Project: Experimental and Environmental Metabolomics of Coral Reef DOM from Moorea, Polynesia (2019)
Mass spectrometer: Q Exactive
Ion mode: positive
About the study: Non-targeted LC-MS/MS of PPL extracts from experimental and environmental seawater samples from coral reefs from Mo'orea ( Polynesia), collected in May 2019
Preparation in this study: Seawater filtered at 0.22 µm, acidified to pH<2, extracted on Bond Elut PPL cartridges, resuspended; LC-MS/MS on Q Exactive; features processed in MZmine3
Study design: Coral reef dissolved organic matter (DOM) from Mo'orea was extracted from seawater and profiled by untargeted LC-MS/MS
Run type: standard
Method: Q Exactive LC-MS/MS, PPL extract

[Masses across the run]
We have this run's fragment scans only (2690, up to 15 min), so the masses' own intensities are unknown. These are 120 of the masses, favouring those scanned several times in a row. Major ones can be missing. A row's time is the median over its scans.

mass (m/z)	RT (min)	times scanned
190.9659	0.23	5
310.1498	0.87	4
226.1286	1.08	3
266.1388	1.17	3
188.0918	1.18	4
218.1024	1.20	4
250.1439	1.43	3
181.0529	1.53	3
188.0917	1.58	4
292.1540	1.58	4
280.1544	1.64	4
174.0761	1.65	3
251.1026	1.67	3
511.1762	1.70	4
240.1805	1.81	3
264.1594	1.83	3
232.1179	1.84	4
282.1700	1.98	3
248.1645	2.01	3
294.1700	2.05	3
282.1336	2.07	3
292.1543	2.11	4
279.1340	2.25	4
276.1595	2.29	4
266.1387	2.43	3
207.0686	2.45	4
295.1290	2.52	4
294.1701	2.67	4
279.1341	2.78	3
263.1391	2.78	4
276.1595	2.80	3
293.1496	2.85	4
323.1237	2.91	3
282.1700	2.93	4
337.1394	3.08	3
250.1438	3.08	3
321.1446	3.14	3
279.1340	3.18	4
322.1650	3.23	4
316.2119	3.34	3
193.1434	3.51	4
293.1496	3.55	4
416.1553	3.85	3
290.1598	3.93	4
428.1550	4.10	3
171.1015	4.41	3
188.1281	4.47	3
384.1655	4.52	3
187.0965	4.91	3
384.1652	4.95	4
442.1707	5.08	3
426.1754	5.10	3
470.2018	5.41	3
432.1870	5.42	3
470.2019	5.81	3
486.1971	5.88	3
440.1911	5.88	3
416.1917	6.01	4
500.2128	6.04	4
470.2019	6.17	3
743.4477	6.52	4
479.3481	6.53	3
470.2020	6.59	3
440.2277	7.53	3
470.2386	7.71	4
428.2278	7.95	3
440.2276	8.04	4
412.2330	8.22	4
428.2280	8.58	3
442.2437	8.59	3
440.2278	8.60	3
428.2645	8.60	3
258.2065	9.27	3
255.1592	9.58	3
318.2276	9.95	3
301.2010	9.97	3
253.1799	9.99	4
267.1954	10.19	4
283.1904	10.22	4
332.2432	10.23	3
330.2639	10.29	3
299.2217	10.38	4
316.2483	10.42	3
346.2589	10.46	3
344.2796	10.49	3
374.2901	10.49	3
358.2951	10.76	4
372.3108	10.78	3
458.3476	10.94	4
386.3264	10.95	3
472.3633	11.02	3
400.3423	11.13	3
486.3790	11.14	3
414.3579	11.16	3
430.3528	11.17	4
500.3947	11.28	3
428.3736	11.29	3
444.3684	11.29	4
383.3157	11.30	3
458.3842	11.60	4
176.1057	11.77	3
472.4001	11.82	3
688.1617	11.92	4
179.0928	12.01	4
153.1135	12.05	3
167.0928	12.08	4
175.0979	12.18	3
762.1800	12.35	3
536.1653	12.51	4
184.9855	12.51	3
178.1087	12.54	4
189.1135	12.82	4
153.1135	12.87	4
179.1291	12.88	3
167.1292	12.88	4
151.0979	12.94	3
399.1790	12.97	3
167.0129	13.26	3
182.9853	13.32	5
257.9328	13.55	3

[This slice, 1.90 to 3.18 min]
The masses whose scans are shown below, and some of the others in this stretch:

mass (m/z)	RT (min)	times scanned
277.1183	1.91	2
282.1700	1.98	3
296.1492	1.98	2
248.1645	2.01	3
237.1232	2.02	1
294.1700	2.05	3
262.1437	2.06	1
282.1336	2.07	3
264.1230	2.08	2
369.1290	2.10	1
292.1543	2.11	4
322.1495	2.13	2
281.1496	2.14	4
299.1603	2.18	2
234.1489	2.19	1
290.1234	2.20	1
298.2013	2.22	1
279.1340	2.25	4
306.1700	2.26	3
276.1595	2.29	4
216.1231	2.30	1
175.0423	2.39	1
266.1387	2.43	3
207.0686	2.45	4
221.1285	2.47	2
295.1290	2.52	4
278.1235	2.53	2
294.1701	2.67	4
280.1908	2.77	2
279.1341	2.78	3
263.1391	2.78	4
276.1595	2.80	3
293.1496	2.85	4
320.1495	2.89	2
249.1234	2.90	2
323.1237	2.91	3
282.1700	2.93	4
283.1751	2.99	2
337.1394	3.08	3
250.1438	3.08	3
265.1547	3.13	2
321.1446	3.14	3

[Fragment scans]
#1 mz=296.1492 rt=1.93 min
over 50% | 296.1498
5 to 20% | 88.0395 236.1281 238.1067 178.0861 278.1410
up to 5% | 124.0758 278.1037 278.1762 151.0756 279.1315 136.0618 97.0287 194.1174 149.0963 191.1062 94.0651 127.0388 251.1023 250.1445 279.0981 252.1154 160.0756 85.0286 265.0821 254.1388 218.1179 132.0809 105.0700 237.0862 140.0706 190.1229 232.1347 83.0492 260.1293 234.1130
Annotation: The ion is C15H22NO5+. (p = 0.98)

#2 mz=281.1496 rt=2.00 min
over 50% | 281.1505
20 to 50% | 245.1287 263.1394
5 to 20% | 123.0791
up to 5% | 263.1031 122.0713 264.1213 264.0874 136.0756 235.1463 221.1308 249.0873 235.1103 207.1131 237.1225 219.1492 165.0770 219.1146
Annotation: Assigned product ions: 263.1394 C14H19N2O3+, 245.1287 C14H17N2O2+, 136.0756 C8H10NO+. The ion is C14H21N2O4+. (p = 1.00)

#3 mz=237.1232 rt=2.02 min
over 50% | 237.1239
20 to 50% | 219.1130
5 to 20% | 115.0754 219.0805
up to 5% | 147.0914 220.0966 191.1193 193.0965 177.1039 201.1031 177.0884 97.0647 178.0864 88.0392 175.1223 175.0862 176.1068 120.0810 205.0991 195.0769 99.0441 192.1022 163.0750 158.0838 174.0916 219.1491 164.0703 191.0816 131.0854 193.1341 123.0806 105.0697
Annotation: The ion is C12H17N2O3+. (p = 1.00)

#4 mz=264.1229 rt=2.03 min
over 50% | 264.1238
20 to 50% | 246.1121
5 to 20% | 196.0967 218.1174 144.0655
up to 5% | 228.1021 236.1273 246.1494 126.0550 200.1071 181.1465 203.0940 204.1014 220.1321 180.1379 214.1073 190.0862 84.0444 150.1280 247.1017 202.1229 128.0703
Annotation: The ion is C14H18NO4+. (p = 1.00)

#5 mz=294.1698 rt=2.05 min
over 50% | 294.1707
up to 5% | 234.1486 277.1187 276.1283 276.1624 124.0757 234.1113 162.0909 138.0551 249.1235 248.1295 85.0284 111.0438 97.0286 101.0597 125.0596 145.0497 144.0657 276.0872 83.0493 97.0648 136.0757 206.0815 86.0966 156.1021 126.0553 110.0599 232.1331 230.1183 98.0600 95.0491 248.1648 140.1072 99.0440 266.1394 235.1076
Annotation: Fragments: 234.1486 C14H20NO2+, 162.0909 C10H12NO+, 138.0551 C7H8NO2+, 124.0757 C7H10NO+, 111.0438 C6H7O2+, 85.0284 C4H5O2+. The ion is C16H24NO4+. (p = 0.95)

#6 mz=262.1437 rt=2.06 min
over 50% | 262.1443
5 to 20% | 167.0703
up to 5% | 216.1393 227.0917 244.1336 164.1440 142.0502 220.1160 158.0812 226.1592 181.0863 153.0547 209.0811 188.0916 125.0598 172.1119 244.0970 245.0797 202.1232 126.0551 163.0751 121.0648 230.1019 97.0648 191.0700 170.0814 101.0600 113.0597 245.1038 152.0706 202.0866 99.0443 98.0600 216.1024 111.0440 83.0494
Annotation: Fragment formulas: 244.1336 C15H18NO2+, 216.1393 C14H18NO+, 167.0703 C9H11O3+, 164.1440 C11H18N+, 158.0812 C7H12NO3+, 142.0502 C6H8NO3+. The ion is C15H20NO3+. (p = 0.91).
Ranked candidates for C15H19NO3 [M+H]+:
- 0.10 O=C1C=C2C(CCN3C(=O)CC4CCCCC243)CO1
- 0.90 none of these

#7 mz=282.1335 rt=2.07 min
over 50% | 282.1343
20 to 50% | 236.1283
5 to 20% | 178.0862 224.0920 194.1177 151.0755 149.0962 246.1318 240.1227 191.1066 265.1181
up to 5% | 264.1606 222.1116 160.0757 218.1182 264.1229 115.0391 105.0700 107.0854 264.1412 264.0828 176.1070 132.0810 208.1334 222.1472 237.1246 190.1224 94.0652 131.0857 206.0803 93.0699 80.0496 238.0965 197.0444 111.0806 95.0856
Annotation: Assigned product ions: 236.1283 C13H18NO3+, 224.0920 C11H14NO4+, 194.1177 C11H16NO2+, 178.0862 C10H12NO2+, 151.0755 C9H11O2+, 149.0962 C10H13O+. Likely formula C14H19NO5 ([M+H]+, ion C14H20NO5+). (p = 0.93). Likely class: Carboxylic acids and derivatives.
Ranked candidates for C14H19NO5 [M+H]+:
- 0.22 CC(=O)C=CC=C(C)C1CNC(C(=O)O)C1CC(=O)O (in silico)
- 0.78 none of these

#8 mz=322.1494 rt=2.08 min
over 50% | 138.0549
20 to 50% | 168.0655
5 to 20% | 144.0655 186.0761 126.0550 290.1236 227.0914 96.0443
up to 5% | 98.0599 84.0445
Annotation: Peaks explained: 290.1236 C12H20NO7+, 186.0761 C8H12NO4+, 168.0655 C8H10NO3+, 144.0655 C6H10NO3+, 138.0549 C7H8NO2+, 126.0550 C6H8NO2+. Likely formula C13H23NO8 ([M+H]+, ion C13H24NO8+). (p = 0.97) Likely class: Organooxygen compounds.

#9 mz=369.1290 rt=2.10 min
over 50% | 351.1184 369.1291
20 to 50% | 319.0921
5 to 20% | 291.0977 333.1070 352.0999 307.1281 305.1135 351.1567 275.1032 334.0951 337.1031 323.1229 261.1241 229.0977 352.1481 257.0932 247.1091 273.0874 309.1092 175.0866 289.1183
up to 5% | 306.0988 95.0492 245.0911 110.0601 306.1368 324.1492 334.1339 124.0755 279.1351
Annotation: The ion is C16H21N2O8+. (p = 0.94)

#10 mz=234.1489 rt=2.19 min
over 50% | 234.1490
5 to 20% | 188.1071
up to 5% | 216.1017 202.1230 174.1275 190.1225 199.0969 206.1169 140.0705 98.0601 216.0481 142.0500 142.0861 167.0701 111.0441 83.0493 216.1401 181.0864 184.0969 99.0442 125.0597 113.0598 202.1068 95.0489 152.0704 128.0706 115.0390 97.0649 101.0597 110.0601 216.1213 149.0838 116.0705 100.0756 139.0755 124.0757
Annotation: The ion is C14H20NO2+. (p = 0.96)

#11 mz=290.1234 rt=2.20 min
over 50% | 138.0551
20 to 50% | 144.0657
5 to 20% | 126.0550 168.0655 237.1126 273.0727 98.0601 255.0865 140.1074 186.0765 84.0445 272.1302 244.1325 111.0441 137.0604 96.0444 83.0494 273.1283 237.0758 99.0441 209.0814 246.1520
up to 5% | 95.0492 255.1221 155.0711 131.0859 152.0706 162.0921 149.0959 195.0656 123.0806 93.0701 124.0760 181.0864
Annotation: The ion is C12H20NO7+. (p = 1.00). Likely class: Organooxygen compounds.
Ranked candidates for C12H19NO7 [M+H]+:
- 0.13 C=C(C)C(=O)OC1OC(CO)C(O)C(O)C1NC(C)=O
- 0.04 CC(=O)N(C(=O)C1CC1)C1C(O)OC(CO)C(O)C1O (in silico)
- 0.03 C=C(C)C(=O)OCC1OC(O)C(NC(C)=O)C(O)C1O
- 0.80 none of these

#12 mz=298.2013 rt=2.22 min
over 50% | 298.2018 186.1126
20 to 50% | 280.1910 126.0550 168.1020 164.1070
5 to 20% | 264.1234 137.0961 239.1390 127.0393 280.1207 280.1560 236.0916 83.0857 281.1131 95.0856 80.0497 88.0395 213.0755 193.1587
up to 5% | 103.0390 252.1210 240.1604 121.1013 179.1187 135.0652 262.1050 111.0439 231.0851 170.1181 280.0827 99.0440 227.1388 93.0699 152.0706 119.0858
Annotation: The ion is C16H28NO4+. (p = 1.00)

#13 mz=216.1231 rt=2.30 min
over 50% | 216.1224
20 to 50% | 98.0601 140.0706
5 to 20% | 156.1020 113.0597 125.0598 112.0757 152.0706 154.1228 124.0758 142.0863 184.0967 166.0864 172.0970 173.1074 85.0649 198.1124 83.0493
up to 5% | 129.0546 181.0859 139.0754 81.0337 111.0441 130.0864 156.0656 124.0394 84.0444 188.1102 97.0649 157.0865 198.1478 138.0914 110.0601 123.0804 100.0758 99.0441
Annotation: The ion is C10H18NO4+. (p = 1.00)

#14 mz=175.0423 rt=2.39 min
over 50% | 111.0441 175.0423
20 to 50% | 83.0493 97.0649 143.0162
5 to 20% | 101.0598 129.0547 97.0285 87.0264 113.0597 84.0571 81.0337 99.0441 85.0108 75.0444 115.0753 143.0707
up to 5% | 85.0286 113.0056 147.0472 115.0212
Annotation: Precursor loses CH4O to 143.0162. Ion formula probably C7H11O3S+. (p = 0.81)

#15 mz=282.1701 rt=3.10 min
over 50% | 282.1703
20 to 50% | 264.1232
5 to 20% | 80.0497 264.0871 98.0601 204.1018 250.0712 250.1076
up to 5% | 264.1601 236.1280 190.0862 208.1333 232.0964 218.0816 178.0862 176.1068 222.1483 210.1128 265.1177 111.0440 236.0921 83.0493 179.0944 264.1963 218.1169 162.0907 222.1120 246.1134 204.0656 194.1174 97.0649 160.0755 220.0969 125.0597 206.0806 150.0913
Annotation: Precursor loses H2O to 264.1601, C2H6O to 236.1280, C2H4O2 to 222.1483. Assigned product ions: 264.1601 C15H22NO3+, 236.1280 C13H18NO3+, 208.1333 C12H18NO2+, 204.1018 C12H14NO2+, 98.0601 C5H8NO+, 80.0497 C5H6N+. Likely formula C15H23NO4 ([M+H]+, ion C15H24NO4+).

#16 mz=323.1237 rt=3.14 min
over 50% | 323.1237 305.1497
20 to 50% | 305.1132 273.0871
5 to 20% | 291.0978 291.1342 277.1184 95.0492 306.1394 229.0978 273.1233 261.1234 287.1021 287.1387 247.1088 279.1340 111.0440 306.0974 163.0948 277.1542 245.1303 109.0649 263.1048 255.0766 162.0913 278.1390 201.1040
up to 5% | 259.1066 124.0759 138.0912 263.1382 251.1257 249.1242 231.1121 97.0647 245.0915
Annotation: Precursor loses H2O to 305.1132, CH4O to 291.0978, 2 H2O to 287.1021, CH2O2 to 277.1184. The ion is C15H19N2O6+. (p = 0.95)

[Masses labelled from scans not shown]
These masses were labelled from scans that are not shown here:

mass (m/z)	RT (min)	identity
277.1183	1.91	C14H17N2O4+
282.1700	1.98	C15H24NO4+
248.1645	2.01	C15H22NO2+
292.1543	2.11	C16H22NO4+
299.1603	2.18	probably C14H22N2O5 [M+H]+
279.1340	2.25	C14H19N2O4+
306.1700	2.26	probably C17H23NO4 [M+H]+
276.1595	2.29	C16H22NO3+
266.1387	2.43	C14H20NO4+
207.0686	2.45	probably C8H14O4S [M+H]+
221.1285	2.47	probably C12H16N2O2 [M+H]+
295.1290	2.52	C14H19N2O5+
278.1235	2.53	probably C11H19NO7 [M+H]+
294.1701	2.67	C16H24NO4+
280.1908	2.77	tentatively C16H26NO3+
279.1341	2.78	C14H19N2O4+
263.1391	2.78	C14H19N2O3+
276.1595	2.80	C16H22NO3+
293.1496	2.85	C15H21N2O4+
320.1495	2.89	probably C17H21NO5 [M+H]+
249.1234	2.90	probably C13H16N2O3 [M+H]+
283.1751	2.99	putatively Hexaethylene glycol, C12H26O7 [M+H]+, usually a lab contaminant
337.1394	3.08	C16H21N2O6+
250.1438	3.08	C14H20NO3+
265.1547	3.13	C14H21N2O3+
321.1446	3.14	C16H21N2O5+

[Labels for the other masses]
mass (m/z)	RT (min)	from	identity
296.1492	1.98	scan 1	C15H22NO5+
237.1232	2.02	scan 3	C12H17N2O3+
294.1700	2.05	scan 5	C16H24NO4+
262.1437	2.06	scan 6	C15H20NO3+
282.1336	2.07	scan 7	probably C14H19NO5 [M+H]+
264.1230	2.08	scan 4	C14H18NO4+
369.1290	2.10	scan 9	C16H21N2O8+
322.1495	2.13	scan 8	probably C13H23NO8 [M+H]+
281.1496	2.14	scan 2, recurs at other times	C14H21N2O4+ (perhaps background, or a peak's tail)
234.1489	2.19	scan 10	C14H20NO2+
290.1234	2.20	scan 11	C12H20NO7+
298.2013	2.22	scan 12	C16H28NO4+
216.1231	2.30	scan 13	C10H18NO4+
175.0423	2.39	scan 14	tentatively C7H11O3S+
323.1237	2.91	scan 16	C15H19N2O6+
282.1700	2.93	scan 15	probably C15H23NO4 [M+H]+